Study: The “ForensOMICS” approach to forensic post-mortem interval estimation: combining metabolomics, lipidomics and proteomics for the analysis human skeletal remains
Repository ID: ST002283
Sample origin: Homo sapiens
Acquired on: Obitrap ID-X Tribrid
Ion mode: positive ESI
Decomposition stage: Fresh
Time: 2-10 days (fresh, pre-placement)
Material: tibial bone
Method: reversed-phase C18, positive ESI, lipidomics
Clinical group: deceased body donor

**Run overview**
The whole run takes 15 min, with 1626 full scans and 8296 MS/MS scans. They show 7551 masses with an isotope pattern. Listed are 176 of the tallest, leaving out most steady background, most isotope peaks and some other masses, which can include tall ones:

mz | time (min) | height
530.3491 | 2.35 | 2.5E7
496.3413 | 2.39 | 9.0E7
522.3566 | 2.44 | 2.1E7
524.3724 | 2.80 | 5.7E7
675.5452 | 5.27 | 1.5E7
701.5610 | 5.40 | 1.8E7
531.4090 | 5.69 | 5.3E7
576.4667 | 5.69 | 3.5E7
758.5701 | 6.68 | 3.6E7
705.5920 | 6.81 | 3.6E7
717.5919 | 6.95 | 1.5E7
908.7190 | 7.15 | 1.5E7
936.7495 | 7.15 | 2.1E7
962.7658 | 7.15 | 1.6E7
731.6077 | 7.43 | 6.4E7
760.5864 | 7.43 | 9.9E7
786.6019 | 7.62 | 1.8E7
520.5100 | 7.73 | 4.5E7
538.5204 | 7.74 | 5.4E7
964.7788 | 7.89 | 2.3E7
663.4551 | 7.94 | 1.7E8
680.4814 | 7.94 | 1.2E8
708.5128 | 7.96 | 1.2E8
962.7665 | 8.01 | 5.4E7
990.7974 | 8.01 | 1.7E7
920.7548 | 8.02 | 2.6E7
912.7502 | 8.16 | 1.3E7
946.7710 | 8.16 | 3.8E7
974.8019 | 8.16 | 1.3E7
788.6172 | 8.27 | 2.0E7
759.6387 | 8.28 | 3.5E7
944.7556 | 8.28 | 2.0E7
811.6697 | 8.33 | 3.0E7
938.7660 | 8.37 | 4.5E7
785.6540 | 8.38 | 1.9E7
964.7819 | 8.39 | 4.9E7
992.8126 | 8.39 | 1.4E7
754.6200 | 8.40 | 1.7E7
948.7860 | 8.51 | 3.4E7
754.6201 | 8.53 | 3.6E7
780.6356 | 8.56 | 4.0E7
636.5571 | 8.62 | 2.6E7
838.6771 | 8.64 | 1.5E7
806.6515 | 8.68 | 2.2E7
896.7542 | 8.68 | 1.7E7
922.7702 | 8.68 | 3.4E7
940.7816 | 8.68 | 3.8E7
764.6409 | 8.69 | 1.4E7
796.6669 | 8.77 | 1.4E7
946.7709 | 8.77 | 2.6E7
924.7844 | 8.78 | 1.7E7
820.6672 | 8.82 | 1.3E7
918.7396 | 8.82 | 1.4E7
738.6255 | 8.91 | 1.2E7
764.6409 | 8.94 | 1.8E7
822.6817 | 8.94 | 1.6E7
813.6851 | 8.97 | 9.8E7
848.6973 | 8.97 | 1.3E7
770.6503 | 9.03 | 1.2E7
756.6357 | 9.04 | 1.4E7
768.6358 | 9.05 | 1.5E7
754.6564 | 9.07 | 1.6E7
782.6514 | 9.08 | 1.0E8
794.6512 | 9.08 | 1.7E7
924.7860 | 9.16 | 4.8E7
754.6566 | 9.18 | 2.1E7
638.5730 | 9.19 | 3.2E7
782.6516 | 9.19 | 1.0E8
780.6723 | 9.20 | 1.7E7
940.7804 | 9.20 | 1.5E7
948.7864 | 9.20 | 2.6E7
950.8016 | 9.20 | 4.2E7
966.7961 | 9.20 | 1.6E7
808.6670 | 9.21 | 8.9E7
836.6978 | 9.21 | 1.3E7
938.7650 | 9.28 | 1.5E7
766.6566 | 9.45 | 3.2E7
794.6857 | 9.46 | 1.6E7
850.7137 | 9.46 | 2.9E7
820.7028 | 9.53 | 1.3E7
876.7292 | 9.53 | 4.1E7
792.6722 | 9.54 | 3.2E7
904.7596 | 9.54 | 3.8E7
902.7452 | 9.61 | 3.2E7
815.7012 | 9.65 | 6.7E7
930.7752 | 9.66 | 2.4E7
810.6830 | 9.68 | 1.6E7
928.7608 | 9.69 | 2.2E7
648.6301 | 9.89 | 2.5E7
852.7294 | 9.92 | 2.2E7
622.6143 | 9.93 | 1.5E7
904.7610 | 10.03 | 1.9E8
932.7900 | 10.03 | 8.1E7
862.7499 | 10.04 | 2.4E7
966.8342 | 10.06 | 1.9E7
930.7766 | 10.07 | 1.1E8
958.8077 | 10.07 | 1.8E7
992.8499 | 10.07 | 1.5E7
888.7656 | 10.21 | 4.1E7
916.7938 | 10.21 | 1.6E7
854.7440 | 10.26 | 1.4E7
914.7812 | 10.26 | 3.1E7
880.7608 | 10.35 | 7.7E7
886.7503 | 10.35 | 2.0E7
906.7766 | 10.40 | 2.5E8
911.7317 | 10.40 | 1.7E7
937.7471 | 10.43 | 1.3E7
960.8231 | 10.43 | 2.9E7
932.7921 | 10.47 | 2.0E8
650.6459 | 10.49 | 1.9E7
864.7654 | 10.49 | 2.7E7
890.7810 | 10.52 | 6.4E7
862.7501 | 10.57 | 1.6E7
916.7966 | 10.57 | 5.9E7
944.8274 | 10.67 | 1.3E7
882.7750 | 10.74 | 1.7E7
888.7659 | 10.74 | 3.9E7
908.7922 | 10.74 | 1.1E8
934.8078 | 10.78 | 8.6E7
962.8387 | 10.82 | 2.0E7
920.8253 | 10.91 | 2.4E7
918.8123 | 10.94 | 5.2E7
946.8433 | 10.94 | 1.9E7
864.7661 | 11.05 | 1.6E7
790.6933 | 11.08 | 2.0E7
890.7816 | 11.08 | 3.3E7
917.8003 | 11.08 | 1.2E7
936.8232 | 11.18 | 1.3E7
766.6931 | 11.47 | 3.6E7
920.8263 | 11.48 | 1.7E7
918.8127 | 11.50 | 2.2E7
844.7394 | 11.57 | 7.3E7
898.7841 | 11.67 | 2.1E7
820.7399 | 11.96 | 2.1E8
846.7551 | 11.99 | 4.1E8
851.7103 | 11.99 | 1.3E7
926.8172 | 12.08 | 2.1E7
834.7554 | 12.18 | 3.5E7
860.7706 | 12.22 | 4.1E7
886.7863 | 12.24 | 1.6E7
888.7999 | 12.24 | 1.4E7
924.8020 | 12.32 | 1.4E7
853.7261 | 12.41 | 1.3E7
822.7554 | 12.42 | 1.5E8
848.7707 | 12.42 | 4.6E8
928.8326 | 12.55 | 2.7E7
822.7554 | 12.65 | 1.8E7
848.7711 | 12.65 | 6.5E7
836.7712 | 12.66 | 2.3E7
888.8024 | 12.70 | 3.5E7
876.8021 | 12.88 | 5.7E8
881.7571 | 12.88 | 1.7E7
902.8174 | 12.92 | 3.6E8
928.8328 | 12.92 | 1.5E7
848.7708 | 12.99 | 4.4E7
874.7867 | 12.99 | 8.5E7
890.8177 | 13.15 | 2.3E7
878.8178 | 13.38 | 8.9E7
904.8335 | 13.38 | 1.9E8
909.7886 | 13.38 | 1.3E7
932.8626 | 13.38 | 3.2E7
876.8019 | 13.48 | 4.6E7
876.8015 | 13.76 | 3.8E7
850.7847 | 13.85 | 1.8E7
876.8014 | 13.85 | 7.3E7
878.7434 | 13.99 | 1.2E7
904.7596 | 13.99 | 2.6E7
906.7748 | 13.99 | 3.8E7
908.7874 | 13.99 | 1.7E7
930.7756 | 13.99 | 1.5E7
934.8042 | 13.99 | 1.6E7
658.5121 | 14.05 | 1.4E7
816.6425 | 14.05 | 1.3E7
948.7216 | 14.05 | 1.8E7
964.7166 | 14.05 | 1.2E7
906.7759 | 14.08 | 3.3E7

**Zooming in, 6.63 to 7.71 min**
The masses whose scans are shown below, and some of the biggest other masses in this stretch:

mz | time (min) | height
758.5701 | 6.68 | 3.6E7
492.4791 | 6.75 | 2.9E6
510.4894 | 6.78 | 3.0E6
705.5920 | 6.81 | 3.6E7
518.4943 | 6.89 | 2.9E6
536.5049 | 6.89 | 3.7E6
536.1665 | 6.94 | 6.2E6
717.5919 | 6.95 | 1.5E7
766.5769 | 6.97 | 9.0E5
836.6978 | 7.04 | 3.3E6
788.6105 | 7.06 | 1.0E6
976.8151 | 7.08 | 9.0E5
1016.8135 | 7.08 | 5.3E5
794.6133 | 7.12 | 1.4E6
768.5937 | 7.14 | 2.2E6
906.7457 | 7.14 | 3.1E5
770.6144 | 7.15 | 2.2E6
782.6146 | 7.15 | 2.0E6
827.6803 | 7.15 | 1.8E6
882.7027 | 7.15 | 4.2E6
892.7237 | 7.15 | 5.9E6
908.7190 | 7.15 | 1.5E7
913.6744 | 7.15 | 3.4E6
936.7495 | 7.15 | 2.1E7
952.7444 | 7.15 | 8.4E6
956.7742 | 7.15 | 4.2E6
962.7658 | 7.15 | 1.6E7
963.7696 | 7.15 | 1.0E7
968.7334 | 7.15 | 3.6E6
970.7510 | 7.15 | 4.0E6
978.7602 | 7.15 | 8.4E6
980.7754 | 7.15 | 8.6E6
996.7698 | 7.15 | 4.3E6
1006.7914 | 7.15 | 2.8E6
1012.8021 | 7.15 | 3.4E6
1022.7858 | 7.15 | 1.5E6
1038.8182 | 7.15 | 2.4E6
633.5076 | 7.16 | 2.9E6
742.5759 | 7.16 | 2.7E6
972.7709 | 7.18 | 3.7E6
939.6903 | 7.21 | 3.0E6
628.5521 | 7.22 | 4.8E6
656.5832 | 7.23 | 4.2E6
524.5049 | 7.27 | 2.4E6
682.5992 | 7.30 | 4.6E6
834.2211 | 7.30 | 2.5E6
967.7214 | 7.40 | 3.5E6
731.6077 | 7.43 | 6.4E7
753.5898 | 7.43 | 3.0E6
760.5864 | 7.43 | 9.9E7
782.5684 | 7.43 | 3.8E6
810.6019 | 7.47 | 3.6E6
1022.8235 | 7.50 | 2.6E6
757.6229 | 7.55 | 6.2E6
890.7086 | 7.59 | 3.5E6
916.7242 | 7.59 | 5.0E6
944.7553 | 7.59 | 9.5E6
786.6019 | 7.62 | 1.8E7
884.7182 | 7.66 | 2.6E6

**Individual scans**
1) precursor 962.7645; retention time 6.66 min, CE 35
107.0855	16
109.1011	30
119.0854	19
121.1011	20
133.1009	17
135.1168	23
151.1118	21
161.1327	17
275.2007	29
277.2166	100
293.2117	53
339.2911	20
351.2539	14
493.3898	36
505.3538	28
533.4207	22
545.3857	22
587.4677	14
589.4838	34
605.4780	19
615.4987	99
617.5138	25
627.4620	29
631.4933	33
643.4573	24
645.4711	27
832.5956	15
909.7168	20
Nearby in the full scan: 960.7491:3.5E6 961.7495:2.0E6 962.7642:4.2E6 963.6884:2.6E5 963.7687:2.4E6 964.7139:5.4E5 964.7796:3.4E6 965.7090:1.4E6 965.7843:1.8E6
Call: Tentative composition C57H104NO10+.

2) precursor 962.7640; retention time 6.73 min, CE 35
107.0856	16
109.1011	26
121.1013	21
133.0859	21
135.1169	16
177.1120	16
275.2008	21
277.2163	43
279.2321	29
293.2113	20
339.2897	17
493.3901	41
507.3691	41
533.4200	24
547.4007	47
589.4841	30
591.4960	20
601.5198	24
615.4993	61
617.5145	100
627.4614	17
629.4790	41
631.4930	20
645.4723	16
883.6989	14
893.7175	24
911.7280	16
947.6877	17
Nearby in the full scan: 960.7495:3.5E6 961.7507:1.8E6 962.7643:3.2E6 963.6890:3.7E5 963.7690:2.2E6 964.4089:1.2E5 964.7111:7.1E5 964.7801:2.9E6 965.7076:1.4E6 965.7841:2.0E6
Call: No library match. No confident formula. By mass alone: 109.1011 C8H13+, 107.0856 C8H11+.

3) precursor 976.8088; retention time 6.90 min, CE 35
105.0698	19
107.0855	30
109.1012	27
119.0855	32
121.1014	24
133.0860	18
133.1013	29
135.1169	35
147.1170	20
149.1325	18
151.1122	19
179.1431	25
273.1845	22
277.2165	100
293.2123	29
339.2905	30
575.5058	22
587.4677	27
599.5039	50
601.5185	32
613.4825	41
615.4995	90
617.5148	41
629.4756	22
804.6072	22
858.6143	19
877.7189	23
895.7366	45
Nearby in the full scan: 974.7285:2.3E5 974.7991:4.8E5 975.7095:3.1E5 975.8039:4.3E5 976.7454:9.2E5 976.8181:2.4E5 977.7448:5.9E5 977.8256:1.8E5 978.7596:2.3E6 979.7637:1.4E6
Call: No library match. No confident formula. By mass alone: 147.1170 C11H15+, 119.0855 C9H11+, 109.1012 C8H13+, 107.0855 C8H11+, 105.0698 C8H9+. The spectrum may be mixed.

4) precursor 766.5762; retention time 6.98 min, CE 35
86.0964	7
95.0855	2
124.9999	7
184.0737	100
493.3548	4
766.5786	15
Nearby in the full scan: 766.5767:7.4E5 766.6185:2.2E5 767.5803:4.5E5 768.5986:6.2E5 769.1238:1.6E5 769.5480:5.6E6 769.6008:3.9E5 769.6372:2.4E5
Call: ether phosphatidylcholine; PC O-36:5; C44H80NO7P; [M+H]+.

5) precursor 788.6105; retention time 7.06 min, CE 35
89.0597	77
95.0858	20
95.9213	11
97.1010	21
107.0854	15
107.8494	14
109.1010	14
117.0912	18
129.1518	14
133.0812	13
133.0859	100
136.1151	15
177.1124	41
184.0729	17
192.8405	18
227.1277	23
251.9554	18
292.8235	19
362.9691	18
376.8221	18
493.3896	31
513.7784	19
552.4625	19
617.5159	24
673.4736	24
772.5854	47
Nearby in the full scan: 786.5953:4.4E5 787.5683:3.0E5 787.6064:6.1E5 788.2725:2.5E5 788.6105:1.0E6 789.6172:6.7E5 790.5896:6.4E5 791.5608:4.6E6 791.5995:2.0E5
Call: Assigned ions: 673.4736 C33H69O13+, 227.1277 C12H19O4+, 177.1124 C8H17O4+, 97.1010 C7H13+, 95.0858 C7H11+, 89.0597 C4H9O2+. [M+NH4]+ of C40H82O13; a weak lead is CCCCCCCCCCCCCCCCOCCOCCOCCOCCOCCOCCOCCOCCOCCOCCOCCOCCO or something close to it.
Candidates for C40H82O13 [M+NH4]+, with the chance of each:
  0.34 CCCCCCCCCCCCCCCCOCCOCCOCCOCCOCCOCCOCCOCCOCCOCCOCCOCCO
  0.66 none of these

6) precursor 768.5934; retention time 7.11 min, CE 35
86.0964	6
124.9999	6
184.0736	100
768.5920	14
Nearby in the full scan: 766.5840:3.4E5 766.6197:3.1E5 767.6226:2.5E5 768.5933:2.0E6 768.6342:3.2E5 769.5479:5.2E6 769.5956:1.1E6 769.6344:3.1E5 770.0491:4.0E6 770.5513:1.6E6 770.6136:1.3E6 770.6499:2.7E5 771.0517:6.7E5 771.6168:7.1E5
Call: Level 3: PC O-36:4 | C44H82NO7P | [M+H]+. Sum composition; the individual chains are not resolved.

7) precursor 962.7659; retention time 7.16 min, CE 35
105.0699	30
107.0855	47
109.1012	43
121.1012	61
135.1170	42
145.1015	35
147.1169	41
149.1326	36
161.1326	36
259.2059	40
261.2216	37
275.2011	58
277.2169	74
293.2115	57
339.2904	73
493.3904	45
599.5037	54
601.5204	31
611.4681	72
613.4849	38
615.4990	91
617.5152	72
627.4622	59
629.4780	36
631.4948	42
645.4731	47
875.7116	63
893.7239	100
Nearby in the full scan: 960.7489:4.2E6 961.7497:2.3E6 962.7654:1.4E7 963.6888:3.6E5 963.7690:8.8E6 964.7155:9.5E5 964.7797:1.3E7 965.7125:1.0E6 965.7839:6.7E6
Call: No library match. No confident formula. By mass alone: 161.1326 C12H17+, 149.1326 C11H17+, 147.1169 C11H15+, 109.1012 C8H13+, 107.0855 C8H11+.

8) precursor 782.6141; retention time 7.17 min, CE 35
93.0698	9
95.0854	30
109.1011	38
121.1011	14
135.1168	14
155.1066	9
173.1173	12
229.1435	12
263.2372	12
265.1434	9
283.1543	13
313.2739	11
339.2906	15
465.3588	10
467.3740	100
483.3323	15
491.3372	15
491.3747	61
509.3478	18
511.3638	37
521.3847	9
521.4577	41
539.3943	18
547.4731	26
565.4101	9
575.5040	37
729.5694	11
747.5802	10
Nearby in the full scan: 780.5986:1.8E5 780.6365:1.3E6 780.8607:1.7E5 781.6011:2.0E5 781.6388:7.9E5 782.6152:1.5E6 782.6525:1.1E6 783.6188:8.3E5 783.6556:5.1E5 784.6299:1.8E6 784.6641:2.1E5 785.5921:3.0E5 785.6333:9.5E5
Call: Fragments: 575.5040 C37H67O4+, 521.4577 C33H61O4+, 511.3638 C29H51O7+, 491.3747 C30H51O5+, 467.3740 C28H51O5+, 109.1011 C8H13+. Tentative composition C45H84NO9+.

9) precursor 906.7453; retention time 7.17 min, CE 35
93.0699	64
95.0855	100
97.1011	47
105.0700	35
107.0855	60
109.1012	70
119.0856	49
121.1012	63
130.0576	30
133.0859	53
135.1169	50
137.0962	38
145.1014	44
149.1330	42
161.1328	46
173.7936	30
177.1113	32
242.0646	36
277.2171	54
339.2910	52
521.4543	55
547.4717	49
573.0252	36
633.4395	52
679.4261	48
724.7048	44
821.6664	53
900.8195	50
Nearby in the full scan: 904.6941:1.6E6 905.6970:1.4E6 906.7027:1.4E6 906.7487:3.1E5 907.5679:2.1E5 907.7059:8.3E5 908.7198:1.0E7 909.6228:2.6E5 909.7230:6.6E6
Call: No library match. No confident formula. By mass alone: 119.0856 C9H11+, 109.1012 C8H13+, 107.0855 C8H11+, 95.0855 C7H11+, 93.0699 C7H9+. The spectrum may be mixed.

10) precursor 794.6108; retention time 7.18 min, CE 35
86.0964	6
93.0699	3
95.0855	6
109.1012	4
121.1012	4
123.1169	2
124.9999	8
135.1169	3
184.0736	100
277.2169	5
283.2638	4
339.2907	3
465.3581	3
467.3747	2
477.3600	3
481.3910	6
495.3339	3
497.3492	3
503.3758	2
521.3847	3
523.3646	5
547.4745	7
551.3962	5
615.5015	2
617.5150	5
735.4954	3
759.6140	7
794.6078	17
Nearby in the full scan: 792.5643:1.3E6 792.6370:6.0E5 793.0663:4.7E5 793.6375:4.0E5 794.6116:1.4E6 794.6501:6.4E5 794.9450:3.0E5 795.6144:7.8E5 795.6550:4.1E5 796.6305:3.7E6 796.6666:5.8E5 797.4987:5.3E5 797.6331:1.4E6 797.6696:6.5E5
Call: Assigned product ions: 547.4745 C35H63O4+, 184.0736 C5H15NO4P+, 124.9999 C2H6O4P+. ether phosphatidylcholine; PC O-38:5; C46H84NO7P; [M+H]+. Sum composition; the individual chains are not resolved.

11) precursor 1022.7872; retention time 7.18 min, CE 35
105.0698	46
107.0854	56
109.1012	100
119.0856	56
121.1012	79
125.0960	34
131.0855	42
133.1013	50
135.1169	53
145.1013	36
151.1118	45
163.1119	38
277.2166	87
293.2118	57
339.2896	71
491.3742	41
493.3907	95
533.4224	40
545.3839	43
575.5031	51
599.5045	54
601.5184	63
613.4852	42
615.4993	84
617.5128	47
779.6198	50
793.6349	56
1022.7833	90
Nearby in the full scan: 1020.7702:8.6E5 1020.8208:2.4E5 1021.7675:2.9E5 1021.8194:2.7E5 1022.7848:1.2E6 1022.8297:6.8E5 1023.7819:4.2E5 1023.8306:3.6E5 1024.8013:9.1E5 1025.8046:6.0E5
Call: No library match. No confident formula. By mass alone: 151.1118 C10H15O+, 119.0856 C9H11+, 109.1012 C8H13+, 107.0854 C8H11+, 105.0698 C8H9+.

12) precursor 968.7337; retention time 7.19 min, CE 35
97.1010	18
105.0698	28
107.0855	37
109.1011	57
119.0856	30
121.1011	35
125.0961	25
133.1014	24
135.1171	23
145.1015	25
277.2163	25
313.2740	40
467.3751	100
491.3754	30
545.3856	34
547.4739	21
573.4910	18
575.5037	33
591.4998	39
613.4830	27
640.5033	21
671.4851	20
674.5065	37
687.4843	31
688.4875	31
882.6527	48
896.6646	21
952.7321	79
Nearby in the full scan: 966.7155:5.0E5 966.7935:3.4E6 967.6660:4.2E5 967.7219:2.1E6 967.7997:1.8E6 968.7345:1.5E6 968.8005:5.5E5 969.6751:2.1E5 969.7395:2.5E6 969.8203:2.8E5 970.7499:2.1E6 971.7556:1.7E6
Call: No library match. No confident formula. By mass alone: 145.1015 C11H13+, 119.0856 C9H11+, 109.1011 C8H13+, 107.0855 C8H11+, 105.0698 C8H9+.

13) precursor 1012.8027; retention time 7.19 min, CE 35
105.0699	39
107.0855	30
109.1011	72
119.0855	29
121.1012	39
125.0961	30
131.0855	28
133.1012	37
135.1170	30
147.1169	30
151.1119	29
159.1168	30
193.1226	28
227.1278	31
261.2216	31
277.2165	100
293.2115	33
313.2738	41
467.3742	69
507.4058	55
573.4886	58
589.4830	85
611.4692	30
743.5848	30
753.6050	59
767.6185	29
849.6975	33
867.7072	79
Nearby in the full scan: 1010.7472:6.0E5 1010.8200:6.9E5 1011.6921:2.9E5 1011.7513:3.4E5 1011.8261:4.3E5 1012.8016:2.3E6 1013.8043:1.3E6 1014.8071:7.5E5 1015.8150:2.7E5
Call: Tentative composition C58H110NO12+. A better scan would help confirm this.

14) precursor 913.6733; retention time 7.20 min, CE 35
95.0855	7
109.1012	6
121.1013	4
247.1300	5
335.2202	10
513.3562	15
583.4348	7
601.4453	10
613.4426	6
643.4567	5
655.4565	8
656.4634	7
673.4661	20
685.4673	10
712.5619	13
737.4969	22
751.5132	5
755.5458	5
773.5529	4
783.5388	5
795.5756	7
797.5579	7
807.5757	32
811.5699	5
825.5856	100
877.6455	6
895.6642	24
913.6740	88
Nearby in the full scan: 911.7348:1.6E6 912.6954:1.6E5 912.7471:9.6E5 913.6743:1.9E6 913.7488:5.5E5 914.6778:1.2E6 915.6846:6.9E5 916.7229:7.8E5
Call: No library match. No confident formula. Neutral losses: H2O to 895.6642. By mass alone: 109.1012 C8H13+, 95.0855 C7H11+.

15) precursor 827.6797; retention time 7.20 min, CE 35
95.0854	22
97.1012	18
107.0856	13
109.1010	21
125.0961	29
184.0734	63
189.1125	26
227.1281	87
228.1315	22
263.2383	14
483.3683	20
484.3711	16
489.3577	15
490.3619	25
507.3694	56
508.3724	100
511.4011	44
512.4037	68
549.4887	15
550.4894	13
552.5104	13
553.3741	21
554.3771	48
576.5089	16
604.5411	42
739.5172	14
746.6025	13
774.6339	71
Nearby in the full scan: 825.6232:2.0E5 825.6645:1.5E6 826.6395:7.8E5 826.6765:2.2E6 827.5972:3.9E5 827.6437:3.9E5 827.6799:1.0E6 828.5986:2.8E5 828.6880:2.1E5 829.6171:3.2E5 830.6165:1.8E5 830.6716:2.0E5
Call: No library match. No confident formula. By mass alone: 125.0961 C8H13O+, 109.1010 C8H13+, 107.0856 C8H11+, 97.1012 C7H13+, 95.0854 C7H11+.

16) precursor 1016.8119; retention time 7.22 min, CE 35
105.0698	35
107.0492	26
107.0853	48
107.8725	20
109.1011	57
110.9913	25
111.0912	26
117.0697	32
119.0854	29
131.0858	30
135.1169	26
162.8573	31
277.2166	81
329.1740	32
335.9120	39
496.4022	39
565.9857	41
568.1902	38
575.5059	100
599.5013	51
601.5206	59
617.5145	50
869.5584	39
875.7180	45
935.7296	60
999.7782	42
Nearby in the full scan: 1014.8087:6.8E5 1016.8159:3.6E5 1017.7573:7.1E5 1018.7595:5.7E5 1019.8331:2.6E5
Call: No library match. No confident formula. By mass alone: 131.0858 C10H11+, 117.0697 C9H9+, 109.1011 C8H13+, 107.0853 C8H11+, 105.0698 C8H9+.

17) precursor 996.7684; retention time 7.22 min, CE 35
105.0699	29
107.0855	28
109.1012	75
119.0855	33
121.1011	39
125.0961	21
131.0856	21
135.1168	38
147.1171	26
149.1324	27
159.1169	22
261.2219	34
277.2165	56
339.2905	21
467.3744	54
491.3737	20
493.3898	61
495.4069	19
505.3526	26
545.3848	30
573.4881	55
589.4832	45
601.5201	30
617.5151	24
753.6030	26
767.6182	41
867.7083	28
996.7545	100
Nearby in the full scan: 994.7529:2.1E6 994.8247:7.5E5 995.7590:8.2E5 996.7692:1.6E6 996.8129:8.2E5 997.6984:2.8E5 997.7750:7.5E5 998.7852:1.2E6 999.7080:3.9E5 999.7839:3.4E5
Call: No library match. No confident formula. By mass alone: 149.1324 C11H17+, 119.0855 C9H11+, 109.1012 C8H13+, 107.0855 C8H11+, 105.0699 C8H9+.

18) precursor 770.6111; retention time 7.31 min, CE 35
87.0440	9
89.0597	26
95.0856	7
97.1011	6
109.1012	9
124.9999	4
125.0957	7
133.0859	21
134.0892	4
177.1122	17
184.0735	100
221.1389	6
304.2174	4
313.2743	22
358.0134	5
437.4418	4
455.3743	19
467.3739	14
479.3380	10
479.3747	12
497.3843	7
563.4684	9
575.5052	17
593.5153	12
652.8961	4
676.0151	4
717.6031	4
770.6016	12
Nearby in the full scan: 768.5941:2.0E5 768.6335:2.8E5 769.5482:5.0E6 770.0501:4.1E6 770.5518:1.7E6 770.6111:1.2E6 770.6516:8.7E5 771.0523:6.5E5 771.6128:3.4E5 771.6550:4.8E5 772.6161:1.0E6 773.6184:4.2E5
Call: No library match. No confident formula. By mass alone: 109.1012 C8H13+, 97.1011 C7H13+, 95.0856 C7H11+, 89.0597 C4H9O2+, 87.0440 C4H7O2+. Possible markers: 89.0597 (polyethylene glycol unit). The spectrum may be mixed.

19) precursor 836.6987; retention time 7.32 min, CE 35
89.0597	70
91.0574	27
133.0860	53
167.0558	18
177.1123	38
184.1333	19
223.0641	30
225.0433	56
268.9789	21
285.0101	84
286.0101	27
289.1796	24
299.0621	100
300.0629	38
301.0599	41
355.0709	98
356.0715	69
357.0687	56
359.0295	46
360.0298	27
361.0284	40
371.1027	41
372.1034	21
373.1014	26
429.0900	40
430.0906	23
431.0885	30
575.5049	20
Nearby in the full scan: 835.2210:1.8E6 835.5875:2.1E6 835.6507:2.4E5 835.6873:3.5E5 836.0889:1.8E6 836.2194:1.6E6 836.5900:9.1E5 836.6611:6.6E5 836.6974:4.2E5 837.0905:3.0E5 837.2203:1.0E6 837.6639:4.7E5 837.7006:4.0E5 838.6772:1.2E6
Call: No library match. No confident formula. By mass alone: 89.0597 C4H9O2+. Possible markers: 89.0597 (polyethylene glycol unit). The spectrum may be mixed.

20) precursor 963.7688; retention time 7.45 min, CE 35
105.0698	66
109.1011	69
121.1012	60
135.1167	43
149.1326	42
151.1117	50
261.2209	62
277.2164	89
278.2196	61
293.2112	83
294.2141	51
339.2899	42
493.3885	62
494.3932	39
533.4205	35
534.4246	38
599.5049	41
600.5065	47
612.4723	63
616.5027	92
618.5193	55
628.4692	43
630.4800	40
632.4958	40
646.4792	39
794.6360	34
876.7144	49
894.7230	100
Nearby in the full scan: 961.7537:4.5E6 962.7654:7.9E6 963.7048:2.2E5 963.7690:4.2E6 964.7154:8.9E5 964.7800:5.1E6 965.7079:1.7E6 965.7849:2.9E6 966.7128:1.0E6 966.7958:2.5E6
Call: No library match. No confident formula. By mass alone: 151.1117 C10H15O+, 149.1326 C11H17+, 109.1011 C8H13+, 105.0698 C8H9+.

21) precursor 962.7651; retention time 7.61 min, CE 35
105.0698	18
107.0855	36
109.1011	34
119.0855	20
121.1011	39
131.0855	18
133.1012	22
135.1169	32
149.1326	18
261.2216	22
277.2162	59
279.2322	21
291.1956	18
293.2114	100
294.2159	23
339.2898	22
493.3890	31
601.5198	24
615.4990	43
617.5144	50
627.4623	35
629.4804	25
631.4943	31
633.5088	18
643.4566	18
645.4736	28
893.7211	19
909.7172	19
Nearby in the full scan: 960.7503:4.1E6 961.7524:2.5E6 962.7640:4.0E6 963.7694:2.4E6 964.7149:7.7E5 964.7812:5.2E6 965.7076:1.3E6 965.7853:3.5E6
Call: Tentative composition C57H104NO10+. Another ion of the same compound would help confirm this.

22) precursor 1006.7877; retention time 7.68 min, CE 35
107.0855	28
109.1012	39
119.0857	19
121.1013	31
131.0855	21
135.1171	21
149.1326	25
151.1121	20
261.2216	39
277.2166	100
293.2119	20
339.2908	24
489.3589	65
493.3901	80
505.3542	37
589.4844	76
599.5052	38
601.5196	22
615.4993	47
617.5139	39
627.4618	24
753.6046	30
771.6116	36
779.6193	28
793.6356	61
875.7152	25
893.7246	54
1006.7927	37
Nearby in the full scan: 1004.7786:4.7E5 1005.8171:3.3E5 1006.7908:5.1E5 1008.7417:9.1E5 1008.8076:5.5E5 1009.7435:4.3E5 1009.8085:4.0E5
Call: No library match. No confident formula. By mass alone: 151.1121 C10H15O+, 149.1326 C11H17+, 131.0855 C10H11+, 109.1012 C8H13+, 107.0855 C8H11+.

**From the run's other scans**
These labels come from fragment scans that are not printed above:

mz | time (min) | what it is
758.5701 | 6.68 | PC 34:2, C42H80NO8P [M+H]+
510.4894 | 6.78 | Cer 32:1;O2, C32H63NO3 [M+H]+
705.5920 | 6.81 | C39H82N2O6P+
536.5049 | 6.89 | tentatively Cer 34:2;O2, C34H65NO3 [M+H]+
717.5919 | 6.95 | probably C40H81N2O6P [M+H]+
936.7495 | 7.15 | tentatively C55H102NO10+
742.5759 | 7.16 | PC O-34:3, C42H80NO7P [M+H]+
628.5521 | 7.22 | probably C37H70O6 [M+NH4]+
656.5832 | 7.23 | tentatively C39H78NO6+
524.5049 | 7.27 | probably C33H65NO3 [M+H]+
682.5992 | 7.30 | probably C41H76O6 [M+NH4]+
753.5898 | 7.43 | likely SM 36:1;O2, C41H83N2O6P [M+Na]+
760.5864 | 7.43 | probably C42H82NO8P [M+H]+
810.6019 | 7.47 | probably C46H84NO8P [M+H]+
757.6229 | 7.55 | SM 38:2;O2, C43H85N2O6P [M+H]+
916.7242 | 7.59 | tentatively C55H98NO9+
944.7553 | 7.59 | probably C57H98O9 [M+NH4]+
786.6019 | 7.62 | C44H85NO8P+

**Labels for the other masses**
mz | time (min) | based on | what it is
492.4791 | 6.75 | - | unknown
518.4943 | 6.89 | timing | probably [M+H-H2O]+ of the molecule that gives 536.5049 (tentatively Cer 34:2;O2)
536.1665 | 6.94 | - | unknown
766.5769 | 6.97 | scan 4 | PC O-36:5, C44H80NO7P [M+H]+
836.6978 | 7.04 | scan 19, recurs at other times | unknown (perhaps background, or a peak's tail)
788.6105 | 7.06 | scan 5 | tentatively CCCCCCCCCCCCCCCCOCCOCCOCCOCCOCCOCCOCCOCCOCCOCCOCCOCCO or an isomer, C40H82O13 [M+NH4]+, usually a lab contaminant
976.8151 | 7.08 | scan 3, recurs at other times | unknown (perhaps background, or a peak's tail)
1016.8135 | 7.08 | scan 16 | unknown
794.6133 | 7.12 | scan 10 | PC O-38:5, C46H84NO7P [M+H]+
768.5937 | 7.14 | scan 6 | PC O-36:4, C44H82NO7P [M+H]+
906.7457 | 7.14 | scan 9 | unknown
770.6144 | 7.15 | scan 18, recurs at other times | unknown (perhaps background, or a peak's tail)
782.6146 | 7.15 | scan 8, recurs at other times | tentatively C45H84NO9+ (perhaps background, or a peak's tail)
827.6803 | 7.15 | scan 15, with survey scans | probably an isotope peak of 826.6763
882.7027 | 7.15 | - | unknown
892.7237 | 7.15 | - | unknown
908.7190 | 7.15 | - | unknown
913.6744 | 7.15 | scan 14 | unknown
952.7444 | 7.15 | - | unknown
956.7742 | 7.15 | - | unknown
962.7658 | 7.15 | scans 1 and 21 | tentatively C57H104NO10+
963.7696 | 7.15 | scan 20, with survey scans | probably an isotope peak of 962.7658
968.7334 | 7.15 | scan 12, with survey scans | probably an isotope peak of 967.7214
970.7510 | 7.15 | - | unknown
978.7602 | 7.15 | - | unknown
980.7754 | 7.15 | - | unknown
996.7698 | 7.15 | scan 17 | unknown
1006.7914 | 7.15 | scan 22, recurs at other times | unknown (perhaps background, or a peak's tail)
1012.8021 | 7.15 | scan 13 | tentatively C58H110NO12+
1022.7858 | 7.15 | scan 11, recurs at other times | unknown (perhaps background, or a peak's tail)
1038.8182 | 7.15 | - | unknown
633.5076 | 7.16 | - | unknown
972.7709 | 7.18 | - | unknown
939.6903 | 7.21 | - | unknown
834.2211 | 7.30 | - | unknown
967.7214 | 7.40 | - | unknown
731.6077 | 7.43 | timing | probably [M+H]+ of the molecule that gives 753.5898 (likely SM 36:1;O2)
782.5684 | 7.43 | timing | probably [M+Na]+ of the molecule that gives 760.5864 (C42H82NO8P)
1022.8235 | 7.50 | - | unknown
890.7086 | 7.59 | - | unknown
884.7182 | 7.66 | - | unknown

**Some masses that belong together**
- At 6.89 min, 2 masses probably come from one molecule, tentatively Cer 34:2;O2 (C34H65NO3): 536.5049 [M+H]+ and 518.4943 [M+H-H2O]+.
- At 7.43 min, 2 masses probably come from one molecule, likely SM 36:1;O2 (C41H83N2O6P): 753.5898 [M+Na]+ and 731.6077 [M+H]+.
- At 7.43 min, 2 masses probably come from one molecule, C42H82NO8P: 760.5864 [M+H]+ and 782.5684 [M+Na]+.